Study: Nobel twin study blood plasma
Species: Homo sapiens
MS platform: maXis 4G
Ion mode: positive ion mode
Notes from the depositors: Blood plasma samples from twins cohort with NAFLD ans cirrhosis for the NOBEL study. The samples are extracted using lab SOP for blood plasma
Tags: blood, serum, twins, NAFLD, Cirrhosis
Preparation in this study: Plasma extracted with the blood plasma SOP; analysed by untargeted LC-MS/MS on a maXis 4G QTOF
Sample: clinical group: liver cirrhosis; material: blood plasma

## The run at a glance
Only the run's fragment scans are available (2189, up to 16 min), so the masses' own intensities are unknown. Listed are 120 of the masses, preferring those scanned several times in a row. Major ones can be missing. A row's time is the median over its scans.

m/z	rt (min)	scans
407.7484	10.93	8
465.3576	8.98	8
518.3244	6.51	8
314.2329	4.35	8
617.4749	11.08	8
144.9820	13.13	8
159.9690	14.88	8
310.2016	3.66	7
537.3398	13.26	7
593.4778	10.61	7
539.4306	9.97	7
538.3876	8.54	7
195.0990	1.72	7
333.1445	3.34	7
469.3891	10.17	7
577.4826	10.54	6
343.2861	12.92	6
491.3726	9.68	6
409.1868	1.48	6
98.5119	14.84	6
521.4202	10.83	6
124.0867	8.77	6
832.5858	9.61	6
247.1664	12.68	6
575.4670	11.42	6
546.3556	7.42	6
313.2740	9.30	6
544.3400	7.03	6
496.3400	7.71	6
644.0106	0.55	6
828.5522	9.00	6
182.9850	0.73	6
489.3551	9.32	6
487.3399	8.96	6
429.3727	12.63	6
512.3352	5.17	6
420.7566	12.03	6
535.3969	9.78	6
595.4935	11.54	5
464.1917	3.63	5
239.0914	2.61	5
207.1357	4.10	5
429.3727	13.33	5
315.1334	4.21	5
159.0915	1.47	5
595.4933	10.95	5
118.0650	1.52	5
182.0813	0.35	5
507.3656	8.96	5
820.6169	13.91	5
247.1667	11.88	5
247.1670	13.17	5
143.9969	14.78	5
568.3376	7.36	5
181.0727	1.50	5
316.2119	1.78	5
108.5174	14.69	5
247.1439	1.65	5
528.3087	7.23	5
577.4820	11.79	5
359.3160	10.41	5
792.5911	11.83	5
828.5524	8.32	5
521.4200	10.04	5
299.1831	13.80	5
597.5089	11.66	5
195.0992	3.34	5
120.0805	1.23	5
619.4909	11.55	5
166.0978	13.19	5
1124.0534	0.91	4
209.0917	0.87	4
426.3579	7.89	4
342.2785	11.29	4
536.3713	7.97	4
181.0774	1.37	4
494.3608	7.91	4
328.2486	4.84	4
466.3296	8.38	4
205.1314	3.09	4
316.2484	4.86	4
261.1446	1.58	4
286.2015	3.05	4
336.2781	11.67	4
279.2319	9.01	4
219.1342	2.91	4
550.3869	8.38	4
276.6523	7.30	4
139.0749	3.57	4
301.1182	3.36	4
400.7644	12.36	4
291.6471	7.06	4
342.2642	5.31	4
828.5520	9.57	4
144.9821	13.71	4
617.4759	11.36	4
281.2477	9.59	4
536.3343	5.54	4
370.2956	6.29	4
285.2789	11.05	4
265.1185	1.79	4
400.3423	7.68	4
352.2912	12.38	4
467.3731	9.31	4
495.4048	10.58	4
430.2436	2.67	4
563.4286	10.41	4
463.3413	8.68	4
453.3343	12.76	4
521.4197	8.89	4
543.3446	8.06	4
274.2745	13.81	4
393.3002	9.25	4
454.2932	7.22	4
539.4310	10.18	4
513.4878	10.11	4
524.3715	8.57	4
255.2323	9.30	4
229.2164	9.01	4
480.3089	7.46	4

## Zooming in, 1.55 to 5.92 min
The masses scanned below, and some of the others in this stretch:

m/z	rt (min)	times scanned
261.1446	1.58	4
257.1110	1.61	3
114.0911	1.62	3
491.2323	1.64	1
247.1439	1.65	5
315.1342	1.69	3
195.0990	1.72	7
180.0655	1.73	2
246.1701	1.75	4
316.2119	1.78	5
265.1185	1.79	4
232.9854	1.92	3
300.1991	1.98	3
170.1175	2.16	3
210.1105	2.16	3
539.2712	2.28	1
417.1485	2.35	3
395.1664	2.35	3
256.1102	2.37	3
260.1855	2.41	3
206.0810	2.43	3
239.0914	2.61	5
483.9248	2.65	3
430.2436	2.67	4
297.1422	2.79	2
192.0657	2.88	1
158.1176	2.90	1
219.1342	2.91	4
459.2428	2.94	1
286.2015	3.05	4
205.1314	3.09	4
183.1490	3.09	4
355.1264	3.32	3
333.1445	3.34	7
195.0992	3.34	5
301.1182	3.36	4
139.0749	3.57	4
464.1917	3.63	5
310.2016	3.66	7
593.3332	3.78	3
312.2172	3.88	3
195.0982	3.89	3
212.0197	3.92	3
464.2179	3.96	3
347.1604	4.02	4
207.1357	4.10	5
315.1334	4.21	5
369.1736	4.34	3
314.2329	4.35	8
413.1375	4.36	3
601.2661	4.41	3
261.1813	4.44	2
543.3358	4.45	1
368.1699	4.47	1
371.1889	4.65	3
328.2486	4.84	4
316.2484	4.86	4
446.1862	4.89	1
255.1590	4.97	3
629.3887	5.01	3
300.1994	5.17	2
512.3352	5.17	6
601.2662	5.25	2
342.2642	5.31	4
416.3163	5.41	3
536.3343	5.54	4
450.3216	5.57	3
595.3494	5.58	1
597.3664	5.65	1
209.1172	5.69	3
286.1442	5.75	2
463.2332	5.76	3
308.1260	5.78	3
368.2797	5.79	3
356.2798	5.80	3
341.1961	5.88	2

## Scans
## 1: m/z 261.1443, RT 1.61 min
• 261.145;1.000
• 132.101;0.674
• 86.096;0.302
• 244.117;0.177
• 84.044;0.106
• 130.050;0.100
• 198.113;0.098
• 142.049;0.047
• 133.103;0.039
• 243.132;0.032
C11H20N2O5, seen as [M+H]+. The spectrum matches gamma-Glutamylleucine, CC(C)CC(N=C(O)CCC(N)C(=O)O)C(=O)O (MSI level 2). A positional isomer or stereoisomer could give the same spectrum. Class: Organic acids and derivatives / Carboxylic acids and derivatives.
Fragment ions:
  261.145 precursor
  244.117 C11H18NO5+ (loss of NH3)
  198.113 C10H16NO3+ (loss of CH5NO2)
  142.049 C6H8NO3+
  132.101 C6H14NO2+
  130.050 C5H8NO3+
  86.096 C5H12N+
  84.044 C4H6NO+

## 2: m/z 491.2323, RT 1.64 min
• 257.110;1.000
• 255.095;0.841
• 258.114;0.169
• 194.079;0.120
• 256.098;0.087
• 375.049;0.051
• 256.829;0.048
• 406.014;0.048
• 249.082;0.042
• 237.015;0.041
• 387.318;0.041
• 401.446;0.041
Tentative composition C24H35N4O5S+.
Fragment ions:
  257.110 C15H17N2S+
  255.095 C15H15N2S+
  194.079 C8H10N4O2+•

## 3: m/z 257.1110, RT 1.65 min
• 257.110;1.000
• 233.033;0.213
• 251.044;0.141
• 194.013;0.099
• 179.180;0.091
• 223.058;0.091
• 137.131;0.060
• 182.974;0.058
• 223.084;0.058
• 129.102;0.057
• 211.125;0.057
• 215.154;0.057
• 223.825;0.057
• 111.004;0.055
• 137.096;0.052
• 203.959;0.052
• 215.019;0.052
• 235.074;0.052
Small ions: 129.102 C6H13N2O+.

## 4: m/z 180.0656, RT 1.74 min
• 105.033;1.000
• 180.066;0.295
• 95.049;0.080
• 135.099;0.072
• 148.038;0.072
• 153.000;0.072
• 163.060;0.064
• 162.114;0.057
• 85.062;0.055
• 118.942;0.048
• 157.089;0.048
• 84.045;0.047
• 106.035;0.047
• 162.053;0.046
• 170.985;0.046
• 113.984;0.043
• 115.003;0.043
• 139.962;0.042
Ion formula C9H10NO3+; adduct and structure open.
Fragment ions:
  180.066 precursor
  105.033 C7H5O+ (loss of C2H5NO2)
  95.049 C6H7O+ (loss of C3H3NO2)
  84.045 C4H6NO+ (loss of C5H4O2)

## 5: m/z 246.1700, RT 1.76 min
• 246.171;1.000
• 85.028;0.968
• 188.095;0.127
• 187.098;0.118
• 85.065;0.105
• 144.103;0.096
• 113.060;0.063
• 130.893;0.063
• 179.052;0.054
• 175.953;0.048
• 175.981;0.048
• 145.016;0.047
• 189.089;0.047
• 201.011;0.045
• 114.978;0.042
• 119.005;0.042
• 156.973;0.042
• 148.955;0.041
Ion formula C12H24NO4+; adduct and structure open.
Fragment ions:
  246.171 precursor
  113.060 C6H9O2+
  85.065 C5H9O+
  85.028 C4H5O2+

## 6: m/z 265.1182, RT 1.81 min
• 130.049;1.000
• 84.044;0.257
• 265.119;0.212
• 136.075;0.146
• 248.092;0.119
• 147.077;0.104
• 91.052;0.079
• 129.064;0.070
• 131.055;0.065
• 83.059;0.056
[M+H]+ of Phenylacetylglutamine (C13H16N2O4); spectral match. N=C(O)CCC(N=C(O)Cc1ccccc1)C(=O)O Stereochemistry is not determined. (Carboxylic acids and derivatives).
Fragment ions:
  265.119 precursor
  248.092 C13H14NO4+ (loss of NH3)
  147.077 C5H11N2O3+
  136.075 C8H10NO+ (piece *N=C(O)Cc1ccccc1)
  130.049 C5H8NO3+ (piece *C(CCC(=N)O)C(=O)O)
  84.044 C4H6NO+
  83.059 C4H7N2+

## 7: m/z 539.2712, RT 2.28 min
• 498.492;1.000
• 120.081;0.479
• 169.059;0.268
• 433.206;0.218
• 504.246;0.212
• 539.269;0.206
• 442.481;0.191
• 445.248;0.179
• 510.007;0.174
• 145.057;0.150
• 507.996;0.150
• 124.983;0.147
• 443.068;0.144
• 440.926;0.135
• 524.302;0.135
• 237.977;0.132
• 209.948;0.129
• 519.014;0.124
Small ions: 120.081 C8H10N+. Commonly read as 120.081 (phenylalanine immonium), though other structures fit.

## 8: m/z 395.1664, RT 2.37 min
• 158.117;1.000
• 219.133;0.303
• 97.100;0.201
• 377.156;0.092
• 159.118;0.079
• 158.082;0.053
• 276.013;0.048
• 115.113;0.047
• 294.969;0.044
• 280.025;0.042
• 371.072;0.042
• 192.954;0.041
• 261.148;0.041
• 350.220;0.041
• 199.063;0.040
Tentatively CCCC(C)(COC(N)=O)COC(=O)NC1OC(C(=O)O)C(O)C(O)C1O (C15H26N2O10, [M+H]+). Likely class: Carboxylic acids and derivatives.
Fragment ions:
  377.156 C15H25N2O9+ (loss of H2O)
  219.133 C9H19N2O4+
  158.117 C8H16NO2+
Candidates for C15H26N2O10 [M+H]+, with the chance of each:
  68% CCCC(C)(COC(N)=O)COC(=O)NC1OC(C(=O)O)C(O)C(O)C1O
  32% something else

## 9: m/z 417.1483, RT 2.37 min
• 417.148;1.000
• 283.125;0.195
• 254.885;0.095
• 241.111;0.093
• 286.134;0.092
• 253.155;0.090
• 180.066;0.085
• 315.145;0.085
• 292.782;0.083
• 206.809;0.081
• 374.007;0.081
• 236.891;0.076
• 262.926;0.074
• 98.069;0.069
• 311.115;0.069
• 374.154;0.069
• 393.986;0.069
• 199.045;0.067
Comes out with scan 8, and the two masses fit one molecule, C15H26N2O10, as [M+H]+ there and [M+Na]+ here. The ion is then C15H26N2NaO10+.

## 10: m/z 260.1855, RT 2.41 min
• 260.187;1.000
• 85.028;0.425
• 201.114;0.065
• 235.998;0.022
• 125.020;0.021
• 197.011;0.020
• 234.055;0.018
Ion formula C13H26NO4+; adduct and structure open.
Fragment ions:
  260.187 precursor
  85.028 C4H5O2+

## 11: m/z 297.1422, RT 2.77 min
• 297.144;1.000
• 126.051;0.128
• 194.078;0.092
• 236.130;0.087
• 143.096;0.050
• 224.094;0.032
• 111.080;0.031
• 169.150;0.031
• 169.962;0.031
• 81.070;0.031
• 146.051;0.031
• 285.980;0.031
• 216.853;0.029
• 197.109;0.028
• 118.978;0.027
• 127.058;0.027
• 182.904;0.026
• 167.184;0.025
Small ions: 111.080 C7H11O+, 81.070 C6H9+.

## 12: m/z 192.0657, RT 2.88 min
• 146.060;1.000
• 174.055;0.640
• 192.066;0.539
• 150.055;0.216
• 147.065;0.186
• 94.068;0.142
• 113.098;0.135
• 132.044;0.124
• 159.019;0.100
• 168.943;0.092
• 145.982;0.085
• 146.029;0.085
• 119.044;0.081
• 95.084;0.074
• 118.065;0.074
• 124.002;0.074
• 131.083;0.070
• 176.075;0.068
Ion formula C10H10NO3+; adduct and structure open.
Fragment ions:
  192.066 precursor
  174.055 C10H8NO2+ (loss of H2O)
  150.055 C8H8NO2+ (loss of C2H2O)
  146.060 C9H8NO+ (loss of CH2O2)
  132.044 C8H6NO+ (loss of C2H4O2)
  118.065 C8H8N+ (loss of C2H2O3)

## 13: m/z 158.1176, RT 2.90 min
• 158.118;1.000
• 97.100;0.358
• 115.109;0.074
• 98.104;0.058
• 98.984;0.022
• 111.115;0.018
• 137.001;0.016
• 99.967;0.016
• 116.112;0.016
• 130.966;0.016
Ion formula C8H16NO2+; adduct and structure open. May be an in-source fragment.
Fragment ions:
  158.118 precursor
  97.100 C7H13+ (loss of CH3NO2)

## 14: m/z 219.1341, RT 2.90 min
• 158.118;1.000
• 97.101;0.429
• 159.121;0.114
Tentatively Meprobamate, CCCC(C)(COC(N)=O)COC(N)=O (C9H18N2O4, [M+H]+). Likely class: Carboxylic acids and derivatives.
Fragment ions:
  158.118 C8H16NO2+ (loss of CH3NO2)
  97.101 C7H13+
Candidates for C9H18N2O4 [M+H]+, with the chance of each:
  60% Meprobamate, CCCC(C)(COC(N)=O)COC(N)=O
  6% [2-(carbamoyloxymethyl)-2-ethylbutyl] carbamate, CCC(CC)(COC(N)=O)COC(N)=O
  3% (5-carbamoyloxy-4,4-dimethylpentyl) carbamate, CC(C)(CCCOC(N)=O)COC(N)=O
  3% [2-(carbamoyloxymethyl)-3-methylpentyl] carbamate, CCC(C)C(COC(N)=O)COC(N)=O
  28% something else

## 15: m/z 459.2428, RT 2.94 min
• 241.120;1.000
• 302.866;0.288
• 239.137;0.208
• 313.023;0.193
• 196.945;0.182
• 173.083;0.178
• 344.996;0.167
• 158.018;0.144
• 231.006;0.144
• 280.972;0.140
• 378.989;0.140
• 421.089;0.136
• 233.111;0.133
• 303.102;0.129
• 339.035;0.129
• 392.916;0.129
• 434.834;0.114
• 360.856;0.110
Comes out with scan 14, and the two masses fit one molecule, C9H18N2O4, as [M+H]+ there and [2M+Na]+ here. That would make the ion C18H36N4NaO8+.

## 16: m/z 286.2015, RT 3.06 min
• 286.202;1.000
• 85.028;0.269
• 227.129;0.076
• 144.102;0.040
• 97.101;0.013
Ion formula C15H28NO4+; adduct and structure open. Likely class: Fatty Acyls.
Fragment ions:
  286.202 precursor
  144.102 C7H14NO2+
  97.101 C7H13+
  85.028 C4H5O2+

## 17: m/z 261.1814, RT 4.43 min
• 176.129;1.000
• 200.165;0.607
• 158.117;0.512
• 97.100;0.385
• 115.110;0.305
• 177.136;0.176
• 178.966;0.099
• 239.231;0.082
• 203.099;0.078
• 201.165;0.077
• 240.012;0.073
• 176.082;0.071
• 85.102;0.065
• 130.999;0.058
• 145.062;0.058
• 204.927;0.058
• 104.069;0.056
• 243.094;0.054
[M+H]+ of C12H24N2O4; probably Carisoprodol, CCCC(C)(COC(N)=O)COC(=O)NC(C)C or a near isomer.
Fragment ions:
  200.165 C11H22NO2+ (loss of CH3NO2)
  176.129 C8H18NO3+ (loss of C4H7NO)
  158.117 C8H16NO2+
  97.100 C7H13+
Candidates for C12H24N2O4 [M+H]+, with the chance of each:
  17% Carisoprodol, CCCC(C)(COC(N)=O)COC(=O)NC(C)C
  83% something else

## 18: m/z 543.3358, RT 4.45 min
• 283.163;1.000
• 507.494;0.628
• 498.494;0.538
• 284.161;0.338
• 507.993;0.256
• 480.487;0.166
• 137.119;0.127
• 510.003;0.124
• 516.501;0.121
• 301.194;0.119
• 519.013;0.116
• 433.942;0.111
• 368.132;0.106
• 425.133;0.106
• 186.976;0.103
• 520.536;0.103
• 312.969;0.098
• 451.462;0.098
Comes out with scan 17, and the two masses fit one molecule, C12H24N2O4, as [M+H]+ there and [2M+Na]+ here. That would make the ion C24H48N4NaO8+.

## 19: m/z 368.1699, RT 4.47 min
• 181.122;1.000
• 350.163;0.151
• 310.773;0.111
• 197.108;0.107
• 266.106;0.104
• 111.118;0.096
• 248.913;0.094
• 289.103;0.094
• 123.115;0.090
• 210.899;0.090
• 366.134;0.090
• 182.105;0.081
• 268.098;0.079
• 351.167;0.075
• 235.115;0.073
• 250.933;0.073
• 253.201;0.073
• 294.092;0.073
Ranked ion formulas (unconfirmed): C18H26NO7+, score 0.12.

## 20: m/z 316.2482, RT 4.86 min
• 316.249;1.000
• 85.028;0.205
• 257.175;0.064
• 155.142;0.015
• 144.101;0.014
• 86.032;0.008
CAR 10:0, C17H33NO4, [M+H]+; acylcarnitine by its class-specific fragments. Branching and the place of the chain on the backbone are not determined.
Fragment ions:
  316.249 precursor
  155.142 C10H19O+
  144.101 C7H14NO2+
  85.028 C4H5O2+

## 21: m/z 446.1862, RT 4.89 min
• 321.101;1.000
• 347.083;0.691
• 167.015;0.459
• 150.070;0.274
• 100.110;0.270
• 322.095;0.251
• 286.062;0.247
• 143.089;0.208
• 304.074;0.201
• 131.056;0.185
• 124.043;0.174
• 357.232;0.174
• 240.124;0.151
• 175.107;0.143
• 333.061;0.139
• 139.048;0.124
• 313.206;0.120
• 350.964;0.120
Ion C21H28N5O4S+, likely [M+H]+ of C21H27N5O4S; structure open.
Fragment ions:
  322.095 C13H16N5O3S+
  321.101 C14H17N4O3S+
  304.074 C14H14N3O3S+
  240.124 C13H14N5+
  175.107 C7H15N2O3+
  167.015 C8H7O2S+
  143.089 C8H15S+
  124.043 C3H10NO2S+
Candidates for C21H27N5O4S [M+H]+, with the chance of each:
  17% Cc1cncc(C(=O)NCCc2ccc(S(=O)(=O)NC(=O)NC3CCCCC3)cc2)n1
  83% something else

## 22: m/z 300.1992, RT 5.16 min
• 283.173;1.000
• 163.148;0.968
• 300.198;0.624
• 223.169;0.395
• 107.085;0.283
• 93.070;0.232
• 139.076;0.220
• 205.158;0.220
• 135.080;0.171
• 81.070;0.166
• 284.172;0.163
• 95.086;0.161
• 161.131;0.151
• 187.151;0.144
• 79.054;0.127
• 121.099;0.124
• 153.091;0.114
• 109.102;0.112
Ion formula C16H30NO2S+; adduct and structure open.
Fragment ions:
  300.198 precursor
  283.173 C16H27O2S+ (loss of NH3)
  223.169 C14H23O2+ (loss of C2H7NS)
  205.158 C14H21O+
  187.151 C11H23S+
  163.148 C12H19+
  153.091 C9H13O2+
  135.080 C9H11O+
  107.085 C8H11+
  93.070 C7H9+
  81.070 C6H9+
  79.054 C6H7+

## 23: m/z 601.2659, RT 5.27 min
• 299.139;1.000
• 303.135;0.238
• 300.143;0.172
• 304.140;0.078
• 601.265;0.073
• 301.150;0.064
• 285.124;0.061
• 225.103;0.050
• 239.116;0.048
Ion formula C33H37N4O7+; adduct and structure open.
Fragment ions:
  601.265 precursor
  301.150 C12H21N4O5+
  299.139 C17H19N2O3+

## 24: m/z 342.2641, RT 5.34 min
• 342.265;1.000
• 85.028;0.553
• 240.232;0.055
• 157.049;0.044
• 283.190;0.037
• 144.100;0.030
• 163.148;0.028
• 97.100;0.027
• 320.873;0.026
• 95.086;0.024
Lipid: CAR 12:1 (C19H35NO4, [M+H]+).
Fragment ions:
  342.265 precursor
  283.190 C16H27O4+ (loss of C3H9N)
  240.232 C15H30NO+
  163.148 C12H19+
  157.049 C7H9O4+
  97.100 C7H13+
  95.086 C7H11+
  85.028 C4H5O2+

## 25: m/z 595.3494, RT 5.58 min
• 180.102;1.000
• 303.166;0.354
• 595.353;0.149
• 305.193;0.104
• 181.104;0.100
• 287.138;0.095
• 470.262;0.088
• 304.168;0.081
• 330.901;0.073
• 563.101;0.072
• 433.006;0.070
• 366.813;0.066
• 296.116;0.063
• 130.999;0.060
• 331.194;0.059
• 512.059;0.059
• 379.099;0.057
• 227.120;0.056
Tentative composition C33H47N4O6+. Likely class: Tetrapyrroles and derivatives.
Fragment ions:
  595.353 precursor
  303.166 C12H23N4O5+
  287.138 C16H19N2O3+
  180.102 C10H14NO2+

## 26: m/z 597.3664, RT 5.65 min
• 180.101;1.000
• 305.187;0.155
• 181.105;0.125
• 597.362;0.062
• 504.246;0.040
Tentatively Stercobilinogen, CCC1C(=O)NC(Cc2[nH]c(Cc3[nH]c(CC4NC(=O)C(C)C4CC)c(C)c3CCC(=O)O)c(CCC(=O)O)c2C)C1C (C33H48N4O6, [M+H]+). Likely class: Tetrapyrroles and derivatives. A better scan would help confirm this.
Fragment ions:
  597.362 precursor
  305.187 C20H23N3+•
  180.101 C10H14NO2+
Candidates for C33H48N4O6 [M+H]+, with the chance of each:
  57% Stercobilinogen, CCC1C(=O)NC(Cc2[nH]c(Cc3[nH]c(CC4NC(=O)C(C)C4CC)c(C)c3CCC(=O)O)c(CCC(=O)O)c2C)C1C
  43% something else

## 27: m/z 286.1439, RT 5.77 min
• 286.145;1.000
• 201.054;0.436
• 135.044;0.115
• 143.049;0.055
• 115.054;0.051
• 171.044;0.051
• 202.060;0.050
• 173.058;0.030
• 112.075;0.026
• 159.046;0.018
Piperine, C17H19NO3, [M+H]+, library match (level 2). SMILES O1COc2cc(C=CC=CC(=O)N3CCCCC3)ccc21.
Fragment ions:
  286.145 precursor
  201.054 C12H9O3+ (piece *C(=O)C=CC=Cc1ccc2c(c1)OCO2)
  173.058 C11H9O2+ (piece *C=CC=Cc1ccc2c(c1)OCO2)
  171.044 C11H7O2+
  143.049 C10H7O+
  135.044 C8H7O2+
  115.054 C9H7+
  112.075 C6H10NO+ (piece *C(=O)N1CCCCC1)

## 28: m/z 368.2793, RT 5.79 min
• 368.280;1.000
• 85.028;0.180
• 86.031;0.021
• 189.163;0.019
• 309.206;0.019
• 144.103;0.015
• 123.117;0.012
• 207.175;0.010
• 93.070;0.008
acylcarnitine; CAR 14:2; C21H37NO4; [M+H]+.
Fragment ions:
  368.280 precursor
  309.206 C18H29O4+ (loss of C3H9N)
  207.175 C14H23O+
  189.163 C14H21+
  123.117 C9H15+
  93.070 C7H9+
  85.028 C4H5O2+

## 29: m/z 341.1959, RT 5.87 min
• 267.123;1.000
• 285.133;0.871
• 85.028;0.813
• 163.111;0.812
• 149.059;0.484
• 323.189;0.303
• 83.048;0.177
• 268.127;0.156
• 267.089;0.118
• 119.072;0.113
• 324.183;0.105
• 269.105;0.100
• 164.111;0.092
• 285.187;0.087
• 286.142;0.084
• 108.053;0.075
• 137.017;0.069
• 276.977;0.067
Ion C18H29O6+, likely [M+H]+ of C18H28O6; structure open. Likely class: Benzene and substituted derivatives.
Fragment ions:
  285.133 C14H21O6+ (loss of C4H8)
  267.123 C14H19O5+ (loss of C4H10O)
  163.111 C11H15O+
  149.059 C9H9O2+
  85.028 C4H5O2+
  83.048 C5H7O+
Candidates for C18H28O6 [M+H]+, with the chance of each:
  22% CC(C)(C)c1cc(CCC(=O)OCC(CO)(CO)CO)ccc1O (in silico)
  78% something else

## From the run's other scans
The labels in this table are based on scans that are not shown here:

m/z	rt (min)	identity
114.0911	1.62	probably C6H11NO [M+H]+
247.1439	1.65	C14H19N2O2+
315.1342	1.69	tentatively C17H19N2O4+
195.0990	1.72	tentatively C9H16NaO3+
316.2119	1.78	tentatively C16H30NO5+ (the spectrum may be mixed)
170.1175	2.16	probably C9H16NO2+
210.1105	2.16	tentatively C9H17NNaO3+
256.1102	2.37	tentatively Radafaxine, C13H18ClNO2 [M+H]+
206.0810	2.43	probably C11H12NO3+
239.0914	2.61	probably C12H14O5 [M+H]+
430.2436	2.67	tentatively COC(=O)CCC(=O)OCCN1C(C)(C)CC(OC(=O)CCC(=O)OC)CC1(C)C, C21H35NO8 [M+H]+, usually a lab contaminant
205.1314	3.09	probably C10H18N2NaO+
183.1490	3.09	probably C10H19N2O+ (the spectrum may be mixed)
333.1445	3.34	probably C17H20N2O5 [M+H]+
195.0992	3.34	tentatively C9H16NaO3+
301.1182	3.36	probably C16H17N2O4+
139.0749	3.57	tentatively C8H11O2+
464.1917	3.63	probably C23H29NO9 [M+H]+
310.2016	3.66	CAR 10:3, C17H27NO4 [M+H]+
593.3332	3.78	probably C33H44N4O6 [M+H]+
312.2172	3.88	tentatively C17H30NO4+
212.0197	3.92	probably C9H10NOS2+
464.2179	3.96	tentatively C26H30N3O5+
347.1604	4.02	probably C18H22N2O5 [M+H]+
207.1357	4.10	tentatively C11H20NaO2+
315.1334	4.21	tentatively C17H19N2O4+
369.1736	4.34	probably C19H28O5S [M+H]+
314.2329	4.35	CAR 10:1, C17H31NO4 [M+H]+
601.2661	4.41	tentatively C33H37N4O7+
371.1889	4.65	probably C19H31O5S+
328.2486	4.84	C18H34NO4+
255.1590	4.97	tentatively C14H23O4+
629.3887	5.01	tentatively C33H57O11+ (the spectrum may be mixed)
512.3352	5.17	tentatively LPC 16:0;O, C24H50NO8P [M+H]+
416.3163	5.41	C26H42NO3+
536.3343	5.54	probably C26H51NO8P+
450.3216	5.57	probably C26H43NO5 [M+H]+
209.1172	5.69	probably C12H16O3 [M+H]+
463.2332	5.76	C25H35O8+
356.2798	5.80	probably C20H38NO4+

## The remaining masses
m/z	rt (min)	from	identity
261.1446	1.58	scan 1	putatively gamma-Glutamylleucine or an isomer, C11H20N2O5 [M+H]+
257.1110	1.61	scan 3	unknown
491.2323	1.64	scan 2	tentatively C24H35N4O5S+
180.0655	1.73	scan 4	C9H10NO3+
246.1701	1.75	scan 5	C12H24NO4+
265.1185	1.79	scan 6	putatively Phenylacetylglutamine, C13H16N2O4 [M+H]+
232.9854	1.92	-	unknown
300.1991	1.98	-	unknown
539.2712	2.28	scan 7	unknown
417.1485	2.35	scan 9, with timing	probably [M+Na]+ of the molecule that gives 395.1664 (C15H26N2O10)
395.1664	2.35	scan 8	tentatively CCCC(C)(COC(N)=O)COC(=O)NC1OC(C(=O)O)C(O)C(O)C1O, C15H26N2O10 [M+H]+
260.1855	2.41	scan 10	C13H26NO4+
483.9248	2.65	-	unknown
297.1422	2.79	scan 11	unknown
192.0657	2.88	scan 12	C10H10NO3+
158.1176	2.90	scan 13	C8H16NO2+
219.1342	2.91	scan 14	tentatively Meprobamate, C9H18N2O4 [M+H]+
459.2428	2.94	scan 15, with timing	probably [2M+Na]+ of the molecule that gives 219.1342 (tentatively Meprobamate)
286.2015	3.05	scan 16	C15H28NO4+
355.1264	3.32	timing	probably [M+Na]+ of the molecule that gives 333.1445 (C17H20N2O5)
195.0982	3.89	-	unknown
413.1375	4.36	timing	probably [M+2Na-H]+ of the molecule that gives 369.1736 (C19H28O5S)
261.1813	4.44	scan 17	likely Carisoprodol or an isomer, C12H24N2O4 [M+H]+
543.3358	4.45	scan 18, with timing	probably [2M+Na]+ of the molecule that gives 261.1813 (likely Carisoprodol or an isomer)
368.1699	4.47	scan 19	unknown
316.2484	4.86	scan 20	CAR 10:0, C17H33NO4 [M+H]+
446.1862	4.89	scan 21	probably C21H27N5O4S [M+H]+
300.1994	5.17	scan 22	C16H30NO2S+
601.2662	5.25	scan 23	C33H37N4O7+
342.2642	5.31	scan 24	CAR 12:1, C19H35NO4 [M+H]+
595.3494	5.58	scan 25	tentatively C33H47N4O6+
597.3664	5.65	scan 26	tentatively Stercobilinogen, C33H48N4O6 [M+H]+
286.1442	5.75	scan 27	putatively Piperine, C17H19NO3 [M+H]+
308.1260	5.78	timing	probably [M+Na]+ of the molecule that gives 286.1442 (putatively Piperine)
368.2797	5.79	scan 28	CAR 14:2, C21H37NO4 [M+H]+
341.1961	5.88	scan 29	probably C18H28O6 [M+H]+

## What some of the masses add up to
- At 2.35 min, 2 masses probably come from one molecule, tentatively CCCC(C)(COC(N)=O)COC(=O)NC1OC(C(=O)O)C(O)C(O)C1O (C15H26N2O10): 395.1664 [M+H]+ and 417.1485 [M+Na]+.
- At 2.91 min, 2 masses probably come from one molecule, tentatively Meprobamate (C9H18N2O4): 219.1342 [M+H]+ and 459.2428 [2M+Na]+.
- At 3.34 min, 2 masses probably come from one molecule, C17H20N2O5: 333.1445 [M+H]+ and 355.1264 [M+Na]+.
- At 4.34 min, 2 masses probably come from one molecule, C19H28O5S: 369.1736 [M+H]+ and 413.1375 [M+2Na-H]+.
- At 4.44 min, 2 masses probably come from one molecule, likely Carisoprodol or an isomer (C12H24N2O4): 261.1813 [M+H]+ and 543.3358 [2M+Na]+.
- At 5.75 min, 2 masses probably come from one molecule, putatively Piperine (C17H19NO3): 286.1442 [M+H]+ and 308.1260 [M+Na]+.